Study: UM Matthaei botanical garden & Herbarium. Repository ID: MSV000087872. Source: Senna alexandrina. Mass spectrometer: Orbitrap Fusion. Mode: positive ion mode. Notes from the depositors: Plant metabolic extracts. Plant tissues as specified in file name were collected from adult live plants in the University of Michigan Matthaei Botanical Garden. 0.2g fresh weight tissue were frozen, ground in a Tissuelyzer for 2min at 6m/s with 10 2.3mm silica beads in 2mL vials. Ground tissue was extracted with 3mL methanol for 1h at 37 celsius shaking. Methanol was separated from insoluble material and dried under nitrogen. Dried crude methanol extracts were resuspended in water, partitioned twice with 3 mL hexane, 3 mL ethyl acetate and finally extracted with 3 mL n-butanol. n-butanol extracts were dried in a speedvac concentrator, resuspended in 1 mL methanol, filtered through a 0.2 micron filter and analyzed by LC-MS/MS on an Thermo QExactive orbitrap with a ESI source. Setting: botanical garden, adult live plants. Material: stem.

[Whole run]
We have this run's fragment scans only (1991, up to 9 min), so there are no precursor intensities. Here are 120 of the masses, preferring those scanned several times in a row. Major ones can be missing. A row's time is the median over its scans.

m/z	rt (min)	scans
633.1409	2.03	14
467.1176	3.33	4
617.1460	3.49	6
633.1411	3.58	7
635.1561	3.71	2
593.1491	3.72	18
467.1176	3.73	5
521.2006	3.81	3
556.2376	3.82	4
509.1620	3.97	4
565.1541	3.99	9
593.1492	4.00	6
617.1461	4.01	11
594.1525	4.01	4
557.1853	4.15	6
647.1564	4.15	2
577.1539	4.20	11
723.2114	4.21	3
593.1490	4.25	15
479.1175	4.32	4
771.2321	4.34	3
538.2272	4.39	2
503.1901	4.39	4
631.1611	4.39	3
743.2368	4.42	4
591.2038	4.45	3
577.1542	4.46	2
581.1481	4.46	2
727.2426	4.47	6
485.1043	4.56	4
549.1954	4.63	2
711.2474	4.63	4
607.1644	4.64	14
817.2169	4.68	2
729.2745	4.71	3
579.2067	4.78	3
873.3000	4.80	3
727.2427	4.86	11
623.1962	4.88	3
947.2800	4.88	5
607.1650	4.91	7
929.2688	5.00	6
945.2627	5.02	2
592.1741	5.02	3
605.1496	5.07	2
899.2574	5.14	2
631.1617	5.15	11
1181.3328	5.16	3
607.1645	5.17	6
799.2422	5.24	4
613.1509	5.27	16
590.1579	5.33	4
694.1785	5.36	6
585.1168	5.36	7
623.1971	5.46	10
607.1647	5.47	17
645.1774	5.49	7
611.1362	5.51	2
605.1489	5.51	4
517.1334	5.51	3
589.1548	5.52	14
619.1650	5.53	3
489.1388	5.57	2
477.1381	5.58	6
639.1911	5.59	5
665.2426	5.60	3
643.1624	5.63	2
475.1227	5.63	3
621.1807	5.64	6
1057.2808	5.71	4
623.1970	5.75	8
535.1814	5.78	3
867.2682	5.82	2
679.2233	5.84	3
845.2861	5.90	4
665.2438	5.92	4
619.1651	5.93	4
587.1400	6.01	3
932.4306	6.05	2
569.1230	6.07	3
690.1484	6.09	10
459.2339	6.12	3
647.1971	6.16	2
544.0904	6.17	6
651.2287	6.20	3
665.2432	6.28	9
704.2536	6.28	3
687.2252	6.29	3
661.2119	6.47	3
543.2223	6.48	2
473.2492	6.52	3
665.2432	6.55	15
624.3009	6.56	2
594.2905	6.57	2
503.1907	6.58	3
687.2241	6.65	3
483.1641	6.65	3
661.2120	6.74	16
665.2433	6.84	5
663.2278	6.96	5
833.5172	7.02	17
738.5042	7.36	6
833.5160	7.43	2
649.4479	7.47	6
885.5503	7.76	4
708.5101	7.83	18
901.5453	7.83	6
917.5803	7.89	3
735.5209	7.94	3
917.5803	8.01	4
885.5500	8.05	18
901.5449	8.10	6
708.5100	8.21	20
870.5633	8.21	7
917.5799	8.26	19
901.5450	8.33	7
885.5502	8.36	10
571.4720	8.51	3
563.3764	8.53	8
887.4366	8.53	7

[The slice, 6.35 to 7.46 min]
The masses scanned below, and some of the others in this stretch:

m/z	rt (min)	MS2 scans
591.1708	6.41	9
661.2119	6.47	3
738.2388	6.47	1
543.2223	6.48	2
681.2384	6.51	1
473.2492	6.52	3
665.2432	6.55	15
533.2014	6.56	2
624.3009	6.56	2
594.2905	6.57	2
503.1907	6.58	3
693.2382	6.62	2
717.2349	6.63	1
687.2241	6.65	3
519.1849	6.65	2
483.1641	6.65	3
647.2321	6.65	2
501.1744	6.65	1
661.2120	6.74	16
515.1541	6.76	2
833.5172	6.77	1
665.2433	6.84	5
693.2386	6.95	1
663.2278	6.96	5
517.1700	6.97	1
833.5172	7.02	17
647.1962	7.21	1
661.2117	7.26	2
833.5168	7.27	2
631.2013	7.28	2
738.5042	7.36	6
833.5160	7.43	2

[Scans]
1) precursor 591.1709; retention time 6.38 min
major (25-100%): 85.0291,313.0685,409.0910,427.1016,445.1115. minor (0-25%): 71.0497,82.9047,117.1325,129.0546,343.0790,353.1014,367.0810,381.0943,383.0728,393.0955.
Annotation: Likely formula C28H30O14 ([M+H]+, ion C28H31O14+). (p = 0.91). Class: Flavonoids.
Annotated peaks: 71.0497 C4H7O+; 85.0291 C4H5O2+; 129.0546 C6H9O3+; 353.1014 C20H17O6+; 367.0810 C20H15O7+; 409.0910 C22H17O8+; 427.1016 C22H19O9+
Candidates for C28H30O14 [M+H]+, with the chance of each: COc1cc(-c2cc(=O)c3c(O)c(C4OC(C)C(O)C(=O)C4OC4OC(C)C(O)C(O)C4O)c(O)cc3o2)ccc1O (in silico) 0.12; something else 0.88

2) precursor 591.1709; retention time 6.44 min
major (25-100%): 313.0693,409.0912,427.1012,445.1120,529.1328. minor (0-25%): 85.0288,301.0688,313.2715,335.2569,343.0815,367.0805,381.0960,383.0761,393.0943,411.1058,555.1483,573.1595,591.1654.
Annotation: Likely formula C28H30O14 ([M+H]+, ion C28H31O14+).

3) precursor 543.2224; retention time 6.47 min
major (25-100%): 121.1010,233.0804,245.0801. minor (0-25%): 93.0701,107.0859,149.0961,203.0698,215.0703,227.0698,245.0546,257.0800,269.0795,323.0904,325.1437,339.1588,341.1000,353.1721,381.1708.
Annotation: Fragments with one fitting formula: 149.0961 C10H13O+, 121.1010 C9H13+, 107.0859 C8H11+, 93.0701 C7H9+. Formula candidates: C30H31N4O6+, score 0.16.

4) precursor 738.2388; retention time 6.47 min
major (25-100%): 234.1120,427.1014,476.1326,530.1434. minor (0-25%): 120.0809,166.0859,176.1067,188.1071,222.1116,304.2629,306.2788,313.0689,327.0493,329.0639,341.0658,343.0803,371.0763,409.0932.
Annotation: Fragments with one fitting formula: 120.0809 C8H10N+.

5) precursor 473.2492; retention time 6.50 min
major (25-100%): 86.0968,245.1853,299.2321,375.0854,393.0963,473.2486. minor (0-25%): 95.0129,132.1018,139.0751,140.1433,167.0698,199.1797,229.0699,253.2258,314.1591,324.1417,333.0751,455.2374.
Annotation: Fragments with one fitting formula: 140.1433 C9H18N+, 86.0968 C5H12N+. Possible markers: 86.0968 (leucine or isoleucine immonium).

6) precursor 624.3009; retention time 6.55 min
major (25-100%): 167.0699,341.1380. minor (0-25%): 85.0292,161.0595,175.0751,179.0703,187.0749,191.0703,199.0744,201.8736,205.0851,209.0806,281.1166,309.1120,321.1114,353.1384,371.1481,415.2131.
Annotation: Likely formula C31H42O12 ([M+NH4]+, ion C31H46NO12+). (p = 0.89).
Annotated peaks: 161.0595 C10H9O2+; 167.0699 C9H11O3+; 175.0751 C11H11O2+; 179.0703 C10H11O3+; 187.0749 C12H11O2+; 191.0703 C11H11O3+; 205.0851 C12H13O3+; 209.0806 C11H13O4+; 281.1166 C18H17O3+; 309.1120 C19H17O4+; 341.1380 C20H21O5+; 415.2131 C24H31O6+
Candidates for C31H42O12 [M+NH4]+, with the chance of each: CCCCOCC=Cc1cc(OC)c2c(c1)C(COC1OC(CO)C(O)C(O)C1O)C(c1cc(OC)c(O)c(OC)c1)O2 (in silico) 0.12; CCCCOCC=Cc1cc(OC)c2c(c1)C(CO)C(c1cc(OC)c(OC3OC(CO)C(O)C(O)C3O)c(OC)c1)O2 (in silico) 0.05; something else 0.83

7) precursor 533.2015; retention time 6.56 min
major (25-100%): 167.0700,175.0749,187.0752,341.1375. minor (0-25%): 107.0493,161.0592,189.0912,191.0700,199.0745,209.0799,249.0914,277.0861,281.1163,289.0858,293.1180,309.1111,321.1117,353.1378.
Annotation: Tentatively COc1cc(C2Oc3c(OC)cc(C=CCO)cc3C2COC2OC(CO)C(O)C(O)C2O)cc(OC)c1O or a related isomer (C27H34O12, [M+H-H2O]+). (p = 0.51). Class: 2-arylbenzofuran flavonoids.
Annotated peaks: 161.0592 C10H9O2+; 167.0700 C9H11O3+; 175.0749 C11H11O2+; 187.0752 C12H11O2+; 191.0700 C11H11O3+; 289.0858 C19H13O3+; 321.1117 C20H17O4+; 353.1378 C21H21O5+

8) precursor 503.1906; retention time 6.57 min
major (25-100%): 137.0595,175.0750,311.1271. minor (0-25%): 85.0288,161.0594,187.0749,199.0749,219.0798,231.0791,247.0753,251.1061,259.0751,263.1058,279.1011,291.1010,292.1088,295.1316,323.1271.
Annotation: Composition C26H31O10+; not identified further. (p = 1.00).
Annotated peaks: 85.0288 C4H5O2+; 137.0595 C8H9O2+; 161.0594 C10H9O2+; 175.0750 C11H11O2+; 187.0749 C12H11O2+; 199.0749 C13H11O2+; 251.1061 C17H15O2+; 279.1011 C18H15O3+; 291.1010 C19H15O3+

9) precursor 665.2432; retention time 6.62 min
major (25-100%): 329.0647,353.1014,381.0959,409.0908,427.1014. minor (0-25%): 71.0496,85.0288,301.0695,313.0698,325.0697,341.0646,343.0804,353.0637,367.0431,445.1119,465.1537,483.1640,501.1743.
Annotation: Likely formula C32H40O15 ([M+H]+, ion C32H41O15+).

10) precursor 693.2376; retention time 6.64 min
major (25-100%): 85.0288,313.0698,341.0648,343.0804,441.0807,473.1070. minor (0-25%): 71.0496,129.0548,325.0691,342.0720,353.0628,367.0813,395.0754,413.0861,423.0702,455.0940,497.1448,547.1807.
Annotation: Mass differences fit C6H10O4 to 547.1807. Fragments with one fitting formula: 129.0548 C6H9O3+, 85.0288 C4H5O2+, 71.0496 C4H7O+.

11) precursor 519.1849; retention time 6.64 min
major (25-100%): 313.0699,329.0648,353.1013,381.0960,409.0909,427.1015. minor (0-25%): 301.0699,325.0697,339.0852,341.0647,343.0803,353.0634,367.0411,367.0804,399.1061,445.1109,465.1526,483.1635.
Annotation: Likely formula C26H30O11 ([M+H]+, ion C26H31O11+). Much of the strong signal is not assigned to this ion.

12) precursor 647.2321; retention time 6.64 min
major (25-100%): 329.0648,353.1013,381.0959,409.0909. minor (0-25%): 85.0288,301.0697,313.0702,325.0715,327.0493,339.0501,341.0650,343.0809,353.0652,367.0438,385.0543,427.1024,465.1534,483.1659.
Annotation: Likely formula C32H38O14 ([M+H]+, ion C32H39O14+).

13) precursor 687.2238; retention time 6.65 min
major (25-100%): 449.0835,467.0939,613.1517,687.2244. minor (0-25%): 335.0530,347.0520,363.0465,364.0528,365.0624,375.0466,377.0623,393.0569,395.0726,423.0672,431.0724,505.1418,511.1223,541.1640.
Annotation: Ion formula probably C32H40NaO15+.

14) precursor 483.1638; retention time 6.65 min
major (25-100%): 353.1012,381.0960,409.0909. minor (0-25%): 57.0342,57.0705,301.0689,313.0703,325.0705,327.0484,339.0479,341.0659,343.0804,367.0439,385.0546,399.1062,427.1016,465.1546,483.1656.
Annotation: Elutes with scan 11, and together they fit one molecule, C26H30O11, as [M+H]+ there and [M+H-2H2O]+ here. That would make the ion C26H27O9+.

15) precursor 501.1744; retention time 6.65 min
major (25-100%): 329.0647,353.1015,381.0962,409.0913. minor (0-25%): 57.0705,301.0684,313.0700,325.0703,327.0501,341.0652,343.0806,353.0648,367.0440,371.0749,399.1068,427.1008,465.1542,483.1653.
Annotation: Comes out with scan 11, and the two masses fit one molecule, C26H30O11, as [M+H]+ there and [M+H-H2O]+ here. That would make the ion C26H29O10+.

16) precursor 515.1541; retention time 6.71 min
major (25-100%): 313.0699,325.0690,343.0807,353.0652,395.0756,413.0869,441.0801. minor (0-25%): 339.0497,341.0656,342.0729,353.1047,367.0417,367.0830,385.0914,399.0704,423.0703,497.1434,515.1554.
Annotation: Likely formula C26H26O11 ([M+H]+, ion C26H27O11+). (p = 0.95).
Annotated peaks: 339.0497 C18H11O7+; 341.0656 C18H13O7+; 343.0807 C18H15O7+; 353.0652 C19H13O7+; 385.0914 C20H17O8+; 395.0756 C21H15O8+; 399.0704 C20H15O9+; 413.0869 C21H17O9+; 497.1434 C26H25O10+ (loss of H2O); 515.1554 C26H27O11+ (precursor)

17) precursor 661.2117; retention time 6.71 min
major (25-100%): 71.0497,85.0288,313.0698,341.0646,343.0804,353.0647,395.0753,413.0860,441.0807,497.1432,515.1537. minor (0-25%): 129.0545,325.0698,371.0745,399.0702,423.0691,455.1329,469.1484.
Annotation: Likely formula C32H36O15 ([M+H]+, ion C32H37O15+).

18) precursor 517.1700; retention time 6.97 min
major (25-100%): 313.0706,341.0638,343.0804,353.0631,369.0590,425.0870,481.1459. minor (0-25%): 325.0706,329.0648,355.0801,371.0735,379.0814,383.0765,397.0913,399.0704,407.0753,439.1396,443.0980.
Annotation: Likely formula C26H28O11 ([M+H]+, ion C26H29O11+).

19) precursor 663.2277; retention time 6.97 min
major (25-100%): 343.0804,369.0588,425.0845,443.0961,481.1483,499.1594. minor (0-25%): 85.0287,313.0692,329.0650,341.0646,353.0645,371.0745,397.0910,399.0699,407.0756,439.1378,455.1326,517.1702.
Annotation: Likely formula C32H38O15 ([M+H]+, ion C32H39O15+).

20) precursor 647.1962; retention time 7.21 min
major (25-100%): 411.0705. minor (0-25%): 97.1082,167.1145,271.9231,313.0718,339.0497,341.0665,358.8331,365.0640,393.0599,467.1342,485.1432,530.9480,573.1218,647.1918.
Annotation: Ion formula probably C31H35O15+. (p = 0.58).
Annotated peaks: 313.0718 C17H13O6+; 339.0497 C18H11O7+; 393.0599 C21H13O8+; 411.0705 C21H15O9+; 467.1342 C25H23O9+; 647.1918 C31H35O15+ (precursor)

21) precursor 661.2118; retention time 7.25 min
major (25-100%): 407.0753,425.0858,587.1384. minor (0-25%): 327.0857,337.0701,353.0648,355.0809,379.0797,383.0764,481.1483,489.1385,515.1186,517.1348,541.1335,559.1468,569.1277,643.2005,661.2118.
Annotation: Ion formula probably C32H37O15+.

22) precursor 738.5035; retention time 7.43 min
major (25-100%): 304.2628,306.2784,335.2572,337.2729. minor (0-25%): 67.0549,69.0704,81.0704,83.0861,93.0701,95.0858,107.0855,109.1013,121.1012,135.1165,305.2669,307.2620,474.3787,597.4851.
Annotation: Composition C41H73NO8P+; not identified further.

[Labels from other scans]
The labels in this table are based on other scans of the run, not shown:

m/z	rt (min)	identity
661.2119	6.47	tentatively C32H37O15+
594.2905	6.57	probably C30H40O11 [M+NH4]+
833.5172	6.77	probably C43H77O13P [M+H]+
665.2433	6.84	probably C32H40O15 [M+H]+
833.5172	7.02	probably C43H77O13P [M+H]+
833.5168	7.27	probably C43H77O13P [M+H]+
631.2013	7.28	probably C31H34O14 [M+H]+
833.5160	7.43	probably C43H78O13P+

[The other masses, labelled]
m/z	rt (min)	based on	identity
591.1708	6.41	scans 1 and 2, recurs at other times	probably C28H30O14 [M+H]+ (perhaps background, or a peak's tail)
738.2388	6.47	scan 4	no label
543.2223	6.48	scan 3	no label
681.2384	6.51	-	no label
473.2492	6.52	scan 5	no label
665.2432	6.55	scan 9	probably C32H40O15 [M+H]+
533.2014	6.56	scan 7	tentatively COc1cc(C2Oc3c(OC)cc(C=CCO)cc3C2COC2OC(CO)C(O)C(O)C2O)cc(OC)c1O or an isomer, C27H34O12 [M+H-H2O]+
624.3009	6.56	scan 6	probably C31H42O12 [M+NH4]+
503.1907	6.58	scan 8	C26H31O10+
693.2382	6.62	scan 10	no label
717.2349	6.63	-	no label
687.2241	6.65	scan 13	tentatively C32H40NaO15+
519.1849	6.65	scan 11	probably C26H30O11 [M+H]+ (the spectrum may be mixed)
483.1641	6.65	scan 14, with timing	probably [M+H-2H2O]+ of the molecule that gives 519.1849 (C26H30O11)
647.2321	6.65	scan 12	probably C32H38O14 [M+H]+
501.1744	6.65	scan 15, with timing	probably [M+H-H2O]+ of the molecule that gives 519.1849 (C26H30O11)
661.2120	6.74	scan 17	probably C32H36O15 [M+H]+
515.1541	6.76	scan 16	probably C26H26O11 [M+H]+
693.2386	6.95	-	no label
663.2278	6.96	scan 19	probably C32H38O15 [M+H]+
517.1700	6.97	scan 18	probably C26H28O11 [M+H]+
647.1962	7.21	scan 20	tentatively C31H35O15+
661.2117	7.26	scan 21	tentatively C32H37O15+
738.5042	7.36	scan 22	probably C41H73NO8P+

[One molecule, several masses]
- At 6.65 min, 3 masses probably come from one molecule, C26H30O11: 519.1849 [M+H]+, 501.1744 [M+H-H2O]+ and 483.1641 [M+H-2H2O]+.